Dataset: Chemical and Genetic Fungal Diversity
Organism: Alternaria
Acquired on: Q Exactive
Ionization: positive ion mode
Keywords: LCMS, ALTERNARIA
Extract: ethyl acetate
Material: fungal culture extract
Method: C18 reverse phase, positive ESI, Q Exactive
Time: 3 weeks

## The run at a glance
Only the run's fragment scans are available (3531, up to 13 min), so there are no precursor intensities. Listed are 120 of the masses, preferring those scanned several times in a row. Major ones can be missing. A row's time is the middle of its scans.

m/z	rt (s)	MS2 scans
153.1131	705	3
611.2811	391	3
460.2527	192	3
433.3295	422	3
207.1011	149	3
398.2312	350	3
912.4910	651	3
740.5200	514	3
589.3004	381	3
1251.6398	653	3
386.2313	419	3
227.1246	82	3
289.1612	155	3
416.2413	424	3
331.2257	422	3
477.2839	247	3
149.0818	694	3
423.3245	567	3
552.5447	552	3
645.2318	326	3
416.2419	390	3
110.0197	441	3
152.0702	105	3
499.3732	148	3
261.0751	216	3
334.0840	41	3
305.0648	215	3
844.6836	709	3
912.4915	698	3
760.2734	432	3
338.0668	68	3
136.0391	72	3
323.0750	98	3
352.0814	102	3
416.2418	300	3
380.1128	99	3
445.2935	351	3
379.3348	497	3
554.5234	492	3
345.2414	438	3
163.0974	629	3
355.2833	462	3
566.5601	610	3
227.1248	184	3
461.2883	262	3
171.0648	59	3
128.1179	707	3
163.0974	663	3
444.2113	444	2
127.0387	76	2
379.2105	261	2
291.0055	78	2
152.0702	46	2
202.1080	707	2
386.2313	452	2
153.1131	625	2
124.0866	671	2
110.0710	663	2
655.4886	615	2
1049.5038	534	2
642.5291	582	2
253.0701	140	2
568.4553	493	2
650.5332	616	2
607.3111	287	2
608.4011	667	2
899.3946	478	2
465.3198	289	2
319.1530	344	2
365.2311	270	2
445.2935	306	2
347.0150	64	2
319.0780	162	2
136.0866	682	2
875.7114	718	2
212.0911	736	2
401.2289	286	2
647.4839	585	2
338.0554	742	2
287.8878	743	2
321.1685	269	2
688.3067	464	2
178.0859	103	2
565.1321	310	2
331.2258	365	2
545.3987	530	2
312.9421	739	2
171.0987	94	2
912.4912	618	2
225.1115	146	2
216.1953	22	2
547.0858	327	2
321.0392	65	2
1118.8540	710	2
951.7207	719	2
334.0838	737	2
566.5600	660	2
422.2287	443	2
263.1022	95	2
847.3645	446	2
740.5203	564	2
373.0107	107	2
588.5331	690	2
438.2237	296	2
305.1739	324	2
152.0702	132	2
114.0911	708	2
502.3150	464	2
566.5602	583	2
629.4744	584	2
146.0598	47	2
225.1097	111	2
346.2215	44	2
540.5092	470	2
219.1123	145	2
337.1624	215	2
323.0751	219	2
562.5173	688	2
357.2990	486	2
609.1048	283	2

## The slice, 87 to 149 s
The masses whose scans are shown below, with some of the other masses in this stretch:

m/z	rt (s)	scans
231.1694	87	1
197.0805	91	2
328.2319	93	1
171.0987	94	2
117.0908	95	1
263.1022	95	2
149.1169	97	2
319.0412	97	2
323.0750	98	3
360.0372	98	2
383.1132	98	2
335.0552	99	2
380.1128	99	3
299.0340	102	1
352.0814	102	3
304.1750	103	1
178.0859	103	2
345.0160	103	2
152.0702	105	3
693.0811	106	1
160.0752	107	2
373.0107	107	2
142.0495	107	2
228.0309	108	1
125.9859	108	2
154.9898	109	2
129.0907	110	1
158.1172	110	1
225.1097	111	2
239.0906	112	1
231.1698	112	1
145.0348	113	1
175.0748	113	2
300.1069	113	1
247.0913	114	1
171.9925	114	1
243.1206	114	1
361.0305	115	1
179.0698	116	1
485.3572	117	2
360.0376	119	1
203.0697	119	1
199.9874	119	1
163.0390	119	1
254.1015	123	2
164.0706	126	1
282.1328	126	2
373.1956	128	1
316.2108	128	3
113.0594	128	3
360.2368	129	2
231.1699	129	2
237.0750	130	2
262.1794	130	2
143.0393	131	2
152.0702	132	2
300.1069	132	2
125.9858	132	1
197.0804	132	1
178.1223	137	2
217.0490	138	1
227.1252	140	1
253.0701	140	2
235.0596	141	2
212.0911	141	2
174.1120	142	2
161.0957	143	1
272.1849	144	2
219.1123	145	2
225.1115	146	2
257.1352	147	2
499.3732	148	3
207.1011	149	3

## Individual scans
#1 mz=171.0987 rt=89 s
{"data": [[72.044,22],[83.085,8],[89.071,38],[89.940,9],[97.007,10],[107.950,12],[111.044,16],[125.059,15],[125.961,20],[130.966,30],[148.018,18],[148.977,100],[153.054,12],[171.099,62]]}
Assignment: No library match. Formula: undetermined. Small ions: 125.059 C7H9O2+, 111.044 C6H7O2+.

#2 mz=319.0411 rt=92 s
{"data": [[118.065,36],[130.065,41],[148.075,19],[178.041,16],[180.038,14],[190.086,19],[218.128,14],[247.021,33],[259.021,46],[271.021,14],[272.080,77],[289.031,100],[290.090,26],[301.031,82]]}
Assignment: Reads as metal adduct ion.

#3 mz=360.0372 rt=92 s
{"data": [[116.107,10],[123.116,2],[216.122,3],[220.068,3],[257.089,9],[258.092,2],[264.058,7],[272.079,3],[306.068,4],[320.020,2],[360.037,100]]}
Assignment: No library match. Formula: undetermined. Small ions: 123.116 C9H15+, 116.107 C6H14NO+.

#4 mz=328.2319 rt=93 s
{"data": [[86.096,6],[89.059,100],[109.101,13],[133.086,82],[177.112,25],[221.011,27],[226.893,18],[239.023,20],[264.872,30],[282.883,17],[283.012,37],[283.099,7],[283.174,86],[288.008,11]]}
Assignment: Ion formula probably C14H34NO7+. This scan alone may not settle the call.
Ranked candidates for C14H30O7 [M+NH4]+:
  CCOCCOCCOCCOCCOCCOCCO (0.18)
  CCC(O)COCCOCCOCCOCCOCCO (0.04)
  not listed (0.78)

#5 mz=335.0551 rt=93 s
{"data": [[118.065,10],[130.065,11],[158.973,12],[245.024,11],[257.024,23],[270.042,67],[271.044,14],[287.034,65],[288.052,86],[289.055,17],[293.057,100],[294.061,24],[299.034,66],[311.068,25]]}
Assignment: Assigned product ions: 299.034 C13H13Cl2N2O2+, 287.034 C12H13Cl2N2O2+. Likely formula C13H16Cl2N2O4 ([M+H]+, ion C13H17Cl2N2O4+).
Ranked candidates for C13H16Cl2N2O4 [M+H]+:
  CC(=O)Nc1ccc(C(O)C(CO)NC(=O)C(Cl)Cl)cc1 (0.50)
  not listed (0.50)

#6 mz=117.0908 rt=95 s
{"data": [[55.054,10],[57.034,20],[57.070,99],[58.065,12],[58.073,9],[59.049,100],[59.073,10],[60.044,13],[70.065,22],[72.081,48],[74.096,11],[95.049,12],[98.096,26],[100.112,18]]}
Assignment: The ion at 59.049 would be the monomer if this is a proton-bound dimer. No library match. Formula: undetermined. Neutral losses: C2H4O2 to 57.070. Small ions: 72.081 C4H10N+, 70.065 C4H8N+, 59.049 C3H7O+, 57.070 C4H9+, 57.034 C3H5O+. Commonly read as 70.065 (proline immonium), though other structures fit.

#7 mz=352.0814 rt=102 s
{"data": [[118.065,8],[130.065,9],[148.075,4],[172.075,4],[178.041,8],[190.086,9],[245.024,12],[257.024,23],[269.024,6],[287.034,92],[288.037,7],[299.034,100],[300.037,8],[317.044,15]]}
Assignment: Appears at about the same time as scan 5, and the two masses fit one molecule, C13H16Cl2N2O4, as [M+H]+ there and [M+NH4]+ here. Fragments: 317.044 C13H15Cl2N2O3+, 299.034 C13H13Cl2N2O2+, 287.034 C12H13Cl2N2O2+, 257.024 C11H11Cl2N2O+, 245.024 C10H11Cl2N2O+, 190.086 C11H12NO2+. [M+NH4]+ of C13H16Cl2N2O4; best candidate, uncertain: CC(=O)Nc1ccc(C(O)C(CO)NC(=O)C(Cl)Cl)cc1. Class: Benzene and substituted derivatives.
Ranked candidates for C13H16Cl2N2O4 [M+NH4]+:
  CC(=O)Nc1ccc(C(O)C(CO)NC(=O)C(Cl)Cl)cc1 (0.67)
  CC(=O)Nc1cccc(C(O)C(CO)NC(=O)C(Cl)Cl)c1 (in silico) (0.03)
  not listed (0.30)

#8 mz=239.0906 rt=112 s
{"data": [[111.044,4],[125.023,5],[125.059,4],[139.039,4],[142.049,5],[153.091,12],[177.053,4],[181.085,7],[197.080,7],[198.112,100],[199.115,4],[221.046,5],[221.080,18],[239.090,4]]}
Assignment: Assigned ions: 221.080 C12H13O4+, 181.085 C10H13O3+, 153.091 C9H13O2+. Likely formula C12H14O5 ([M+H]+, ion C12H15O5+). Much of the strong signal is not assigned to this ion.

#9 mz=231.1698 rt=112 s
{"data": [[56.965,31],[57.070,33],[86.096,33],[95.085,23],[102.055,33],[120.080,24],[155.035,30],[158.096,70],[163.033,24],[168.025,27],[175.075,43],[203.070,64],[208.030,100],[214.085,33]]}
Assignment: Ion formula probably C11H23N2O3+. This scan alone may not settle the call.

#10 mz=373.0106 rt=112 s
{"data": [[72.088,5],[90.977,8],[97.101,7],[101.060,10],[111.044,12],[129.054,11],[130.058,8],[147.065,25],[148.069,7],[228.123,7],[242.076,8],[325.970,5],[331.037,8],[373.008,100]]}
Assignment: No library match. Formula: undetermined. Small ions: 147.065 C6H11O4+, 129.054 C6H9O3+, 111.044 C6H7O2+, 101.060 C5H9O2+, 97.101 C7H13+.

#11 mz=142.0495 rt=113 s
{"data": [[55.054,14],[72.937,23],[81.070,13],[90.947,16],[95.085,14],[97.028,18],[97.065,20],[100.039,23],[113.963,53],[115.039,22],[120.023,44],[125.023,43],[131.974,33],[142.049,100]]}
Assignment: Ion formula C6H8NO3+; adduct and structure open. This scan alone may not settle the call.

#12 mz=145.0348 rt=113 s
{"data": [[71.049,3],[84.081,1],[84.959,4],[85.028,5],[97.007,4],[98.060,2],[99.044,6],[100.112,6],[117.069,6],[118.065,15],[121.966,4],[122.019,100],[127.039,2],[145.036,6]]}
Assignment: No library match. Formula: undetermined. Small ions: 99.044 C5H7O2+.

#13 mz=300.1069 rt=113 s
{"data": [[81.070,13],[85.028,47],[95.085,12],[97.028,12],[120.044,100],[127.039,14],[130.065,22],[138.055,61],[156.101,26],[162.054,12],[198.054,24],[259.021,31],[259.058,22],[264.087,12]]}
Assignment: Assigned product ions: 138.055 C7H8NO2+, 120.044 C7H6NO+. [M+H]+ of C13H17NO7; a weak lead is O=C(O)c1ccccc1NC1OC(CO)C(O)C(O)C1O or something close to it.
Ranked candidates for C13H17NO7 [M+H]+:
  O=C(O)c1ccccc1NC1OC(CO)C(O)C(O)C1O (0.35)
  anthraniloyl-O-glucose, Nc1ccccc1C(=O)OC1OC(CO)C(O)C(O)C1O (0.06)
  2-[(3,4,5,6-tetrahydroxy-2-oxohexyl)amino]benzoic acid, O=C(O)c1ccccc1NCC(=O)C(O)C(O)C(O)CO (0.04)
  not listed (0.55)

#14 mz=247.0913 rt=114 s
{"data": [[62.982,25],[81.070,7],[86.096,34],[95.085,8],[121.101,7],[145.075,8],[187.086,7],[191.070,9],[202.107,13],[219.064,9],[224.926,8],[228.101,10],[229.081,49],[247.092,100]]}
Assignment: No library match. Formula: undetermined. Neutral losses: H2O to 229.081. Small ions: 121.101 C9H13+, 95.085 C7H11+, 86.096 C5H12N+, 81.070 C6H9+. Commonly read as 86.096 (leucine or isoleucine immonium), though other structures fit.

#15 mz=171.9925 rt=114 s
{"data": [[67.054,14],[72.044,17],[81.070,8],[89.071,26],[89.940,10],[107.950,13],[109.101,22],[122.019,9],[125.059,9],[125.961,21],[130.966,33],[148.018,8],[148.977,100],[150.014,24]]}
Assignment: Reads as inorganic or metal-containing ion.

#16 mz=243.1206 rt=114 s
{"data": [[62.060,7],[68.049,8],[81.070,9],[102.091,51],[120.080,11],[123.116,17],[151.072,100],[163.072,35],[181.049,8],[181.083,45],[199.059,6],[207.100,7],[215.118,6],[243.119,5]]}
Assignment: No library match. Formula: undetermined. Small ions: 123.116 C9H15+, 120.080 C8H10N+, 102.091 C5H12NO+, 81.070 C6H9+, 68.049 C4H6N+.

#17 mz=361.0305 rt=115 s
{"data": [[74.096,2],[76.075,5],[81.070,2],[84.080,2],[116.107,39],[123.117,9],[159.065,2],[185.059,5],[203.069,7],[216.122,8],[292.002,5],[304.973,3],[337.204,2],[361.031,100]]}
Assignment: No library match. Formula: undetermined. Small ions: 123.117 C9H15+, 116.107 C6H14NO+, 84.080 C5H10N+, 81.070 C6H9+, 76.075 C3H10NO+.

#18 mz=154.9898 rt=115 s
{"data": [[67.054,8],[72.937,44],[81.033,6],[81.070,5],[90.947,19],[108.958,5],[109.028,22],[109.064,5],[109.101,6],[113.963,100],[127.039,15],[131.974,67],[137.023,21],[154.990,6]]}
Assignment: Reads as iron adduct ion (FeC4H7N2O+).

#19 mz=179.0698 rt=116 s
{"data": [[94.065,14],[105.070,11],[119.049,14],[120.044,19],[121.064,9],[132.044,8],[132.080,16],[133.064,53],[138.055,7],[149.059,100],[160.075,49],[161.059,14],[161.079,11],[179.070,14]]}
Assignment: Likely formula C10H10O3 ([M+H]+, ion C10H11O3+).

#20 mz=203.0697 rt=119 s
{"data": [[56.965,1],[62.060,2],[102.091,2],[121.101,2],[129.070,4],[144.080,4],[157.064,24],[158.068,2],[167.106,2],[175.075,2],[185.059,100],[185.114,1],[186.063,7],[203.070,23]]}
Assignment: Assigned ions: 185.059 C12H9O2+, 157.064 C11H9O+, 129.070 C10H9+. Likely formula C12H10O3 ([M+H]+, ion C12H11O3+).

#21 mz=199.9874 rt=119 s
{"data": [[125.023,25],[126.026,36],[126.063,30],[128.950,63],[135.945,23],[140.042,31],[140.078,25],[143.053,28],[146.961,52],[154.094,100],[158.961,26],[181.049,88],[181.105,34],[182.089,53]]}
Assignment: Reads as iron adduct ion (FeC5H8N2O3+). This scan alone may not settle the call.

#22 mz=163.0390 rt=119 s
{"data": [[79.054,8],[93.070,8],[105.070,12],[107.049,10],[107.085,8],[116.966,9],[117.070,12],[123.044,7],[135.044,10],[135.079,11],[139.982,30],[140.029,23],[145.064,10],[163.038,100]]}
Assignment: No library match. Formula: undetermined. Neutral losses: CO to 135.044. Small ions: 123.044 C7H7O2+, 107.049 C7H7O+.

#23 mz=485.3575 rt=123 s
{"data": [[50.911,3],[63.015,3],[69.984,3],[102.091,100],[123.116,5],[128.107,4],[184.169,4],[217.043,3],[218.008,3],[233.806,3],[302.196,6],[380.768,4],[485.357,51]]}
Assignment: Assigned ions: 302.196 C15H28NO5+, 123.116 C9H15+, 102.091 C5H12NO+. Likely CC1(C)CC(OC(=O)CCC(=O)OC2CC(C)(C)N(CCO)C(C)(C)C2)CC(C)(C)N1CCO (C26H48N2O6, [M+H]+). Class: Piperidines.
Ranked candidates for C26H48N2O6 [M+H]+:
  CC1(C)CC(OC(=O)CCC(=O)OC2CC(C)(C)N(CCO)C(C)(C)C2)CC(C)(C)N1CCO (0.71)
  CCON1C(C)(C)CC(OC(=O)CCC(=O)OC2CC(C)(C)N(OCC)C(C)(C)C2)CC1(C)C (0.04)
  not listed (0.25)

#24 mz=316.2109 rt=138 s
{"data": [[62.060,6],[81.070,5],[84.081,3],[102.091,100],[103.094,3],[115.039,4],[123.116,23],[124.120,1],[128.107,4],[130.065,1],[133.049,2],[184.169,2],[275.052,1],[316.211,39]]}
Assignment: Fragments: 123.116 C9H15+, 102.091 C5H12NO+, 62.060 C2H8NO+. Likely formula C16H29NO5 ([M+H]+, ion C16H30NO5+). Class: Fatty Acyls.
Ranked candidates for C16H29NO5 [M+H]+:
  COC(=O)CCC(=O)OCCN1C(C)(C)CC(O)CC1(C)C (0.11)
  CC1(C)CC(OC(=O)CCCC(=O)O)CC(C)(C)N1CCO (in silico) (0.03)
  COC(=O)CCC(=O)OC1CC(C)(C)N(CCO)C(C)(C)C1 (in silico) (0.03)
  not listed (0.83)

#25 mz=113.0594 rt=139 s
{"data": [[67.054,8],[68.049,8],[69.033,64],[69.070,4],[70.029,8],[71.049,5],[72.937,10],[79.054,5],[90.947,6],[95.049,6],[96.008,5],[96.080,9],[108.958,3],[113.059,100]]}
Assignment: Assigned product ions: 95.049 C6H7O+, 69.033 C4H5O+, 67.054 C5H7+. Ion formula C6H9O2+; adduct and structure open.
Ranked candidates for C6H10O3 [M+H-H2O]+:
  (Hydroxyethyl)methacrylate, C=C(C)C(=O)OCCO (0.14)
  not listed (0.86)

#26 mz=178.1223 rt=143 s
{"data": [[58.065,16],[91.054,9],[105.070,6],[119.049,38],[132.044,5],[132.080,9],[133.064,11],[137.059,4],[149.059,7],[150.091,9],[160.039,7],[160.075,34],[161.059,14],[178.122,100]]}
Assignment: Assigned ions: 119.049 C8H7O+, 58.065 C3H8N+. Ion formula C11H16NO+; adduct and structure open.
Ranked candidates for C11H16NO [M]+:
  (2-formylphenyl)methyl-trimethylazanium, C[N+](C)(C)Cc1ccccc1C=O (0.25)
  trimethyl(phenacyl)azanium, C[N+](C)(C)CC(=O)c1ccccc1 (0.04)
  (3-formylphenyl)methyl-trimethylazanium, C[N+](C)(C)Cc1cccc(C=O)c1 (0.03)
  not listed (0.68)

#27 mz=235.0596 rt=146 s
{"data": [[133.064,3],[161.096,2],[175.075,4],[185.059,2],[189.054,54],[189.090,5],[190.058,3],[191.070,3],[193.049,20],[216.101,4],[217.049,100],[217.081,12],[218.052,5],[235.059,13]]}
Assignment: Peaks explained: 217.049 C12H9O4+, 193.049 C10H9O4+, 189.054 C11H9O3+. Ion formula C12H11O5+; adduct and structure open.

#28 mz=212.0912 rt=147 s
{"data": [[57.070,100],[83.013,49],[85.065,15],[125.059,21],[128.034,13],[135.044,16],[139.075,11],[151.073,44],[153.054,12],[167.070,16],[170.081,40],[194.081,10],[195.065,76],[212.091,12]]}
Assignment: Peaks explained: 195.065 C10H11O4+, 83.013 C4H3O2+, 57.070 C4H9+. Ion formula C10H14NO4+; adduct and structure open.

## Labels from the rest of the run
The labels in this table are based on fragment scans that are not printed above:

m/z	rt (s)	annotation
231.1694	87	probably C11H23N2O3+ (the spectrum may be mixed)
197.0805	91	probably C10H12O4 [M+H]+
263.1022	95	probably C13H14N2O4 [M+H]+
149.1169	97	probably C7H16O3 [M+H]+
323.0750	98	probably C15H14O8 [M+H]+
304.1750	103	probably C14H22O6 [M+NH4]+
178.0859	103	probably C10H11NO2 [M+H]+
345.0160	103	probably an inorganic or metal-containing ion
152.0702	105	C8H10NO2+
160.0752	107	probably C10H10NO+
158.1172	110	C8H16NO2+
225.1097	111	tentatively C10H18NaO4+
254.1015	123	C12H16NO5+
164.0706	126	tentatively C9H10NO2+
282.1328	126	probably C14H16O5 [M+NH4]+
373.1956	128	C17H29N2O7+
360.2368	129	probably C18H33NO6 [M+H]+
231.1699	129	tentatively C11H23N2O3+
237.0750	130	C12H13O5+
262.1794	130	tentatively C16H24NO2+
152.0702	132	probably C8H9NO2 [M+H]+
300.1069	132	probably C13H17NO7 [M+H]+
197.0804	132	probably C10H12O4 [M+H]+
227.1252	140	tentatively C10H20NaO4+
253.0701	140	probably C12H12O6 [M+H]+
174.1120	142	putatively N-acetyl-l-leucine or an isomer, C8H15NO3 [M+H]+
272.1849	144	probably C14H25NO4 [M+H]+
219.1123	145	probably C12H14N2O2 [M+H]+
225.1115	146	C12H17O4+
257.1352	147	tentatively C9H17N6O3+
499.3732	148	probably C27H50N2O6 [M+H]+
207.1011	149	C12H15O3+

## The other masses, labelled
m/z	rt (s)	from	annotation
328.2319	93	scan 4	tentatively C14H34NO7+
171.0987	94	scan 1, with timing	probably [M+Na]+ of the molecule that gives 149.1169 (C7H16O3)
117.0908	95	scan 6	no label
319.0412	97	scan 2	probably a metal adduct ion
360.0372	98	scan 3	no label
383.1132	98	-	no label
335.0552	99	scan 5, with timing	probably [M+H]+ of the molecule that gives 352.0814 (tentatively CC(=O)Nc1ccc(C(O)C(CO)NC(=O)C(Cl)Cl)cc1)
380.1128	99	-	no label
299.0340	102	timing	probably [M+H-2H2O]+ of the molecule that gives 352.0814 (tentatively CC(=O)Nc1ccc(C(O)C(CO)NC(=O)C(Cl)Cl)cc1)
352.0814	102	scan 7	tentatively CC(=O)Nc1ccc(C(O)C(CO)NC(=O)C(Cl)Cl)cc1, C13H16Cl2N2O4 [M+NH4]+
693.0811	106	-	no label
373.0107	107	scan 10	no label
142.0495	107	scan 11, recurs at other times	probably C6H8NO3+ (perhaps background, or a peak's tail)
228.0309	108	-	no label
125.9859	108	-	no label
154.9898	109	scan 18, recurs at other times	probably an iron adduct ion (perhaps background, or a peak's tail)
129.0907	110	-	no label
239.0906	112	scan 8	probably C12H14O5 [M+H]+ (the spectrum may be mixed)
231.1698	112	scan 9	tentatively C11H23N2O3+
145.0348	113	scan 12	no label
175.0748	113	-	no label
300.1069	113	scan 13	tentatively O=C(O)c1ccccc1NC1OC(CO)C(O)C(O)C1O or an isomer, C13H17NO7 [M+H]+
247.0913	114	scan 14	no label
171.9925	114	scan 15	probably an inorganic or metal-containing ion
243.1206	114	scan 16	no label
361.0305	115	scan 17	no label
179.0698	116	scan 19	probably C10H10O3 [M+H]+
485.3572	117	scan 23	likely CC1(C)CC(OC(=O)CCC(=O)OC2CC(C)(C)N(CCO)C(C)(C)C2)CC(C)(C)N1CCO, C26H48N2O6 [M+H]+, usually a lab contaminant
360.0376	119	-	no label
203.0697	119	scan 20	probably C12H10O3 [M+H]+
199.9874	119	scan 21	probably an iron adduct ion
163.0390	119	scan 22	no label
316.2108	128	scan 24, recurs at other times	probably C16H29NO5 [M+H]+ (perhaps background, or a peak's tail)
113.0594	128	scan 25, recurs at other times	C6H9O2+ (perhaps background, or a peak's tail)
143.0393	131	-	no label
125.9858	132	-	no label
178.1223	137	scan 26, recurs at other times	C11H16NO+ (perhaps background, or a peak's tail)
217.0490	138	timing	probably [M+H-2H2O]+ of the molecule that gives 253.0701 (C12H12O6)
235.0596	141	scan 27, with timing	probably [M+H-H2O]+ of the molecule that gives 253.0701 (C12H12O6)
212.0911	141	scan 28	C10H14NO4+
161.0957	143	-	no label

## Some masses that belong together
- At 97 s, 2 masses probably come from one molecule, C7H16O3: 149.1169 [M+H]+ and 171.0987 [M+Na]+.
- At 102 s, 3 masses probably come from one molecule, tentatively CC(=O)Nc1ccc(C(O)C(CO)NC(=O)C(Cl)Cl)cc1 (C13H16Cl2N2O4): 352.0814 [M+NH4]+, 335.0552 [M+H]+ and 299.0340 [M+H-2H2O]+.
- At 140 s, 3 masses probably come from one molecule, C12H12O6: 253.0701 [M+H]+, 235.0596 [M+H-H2O]+ and 217.0490 [M+H-2H2O]+.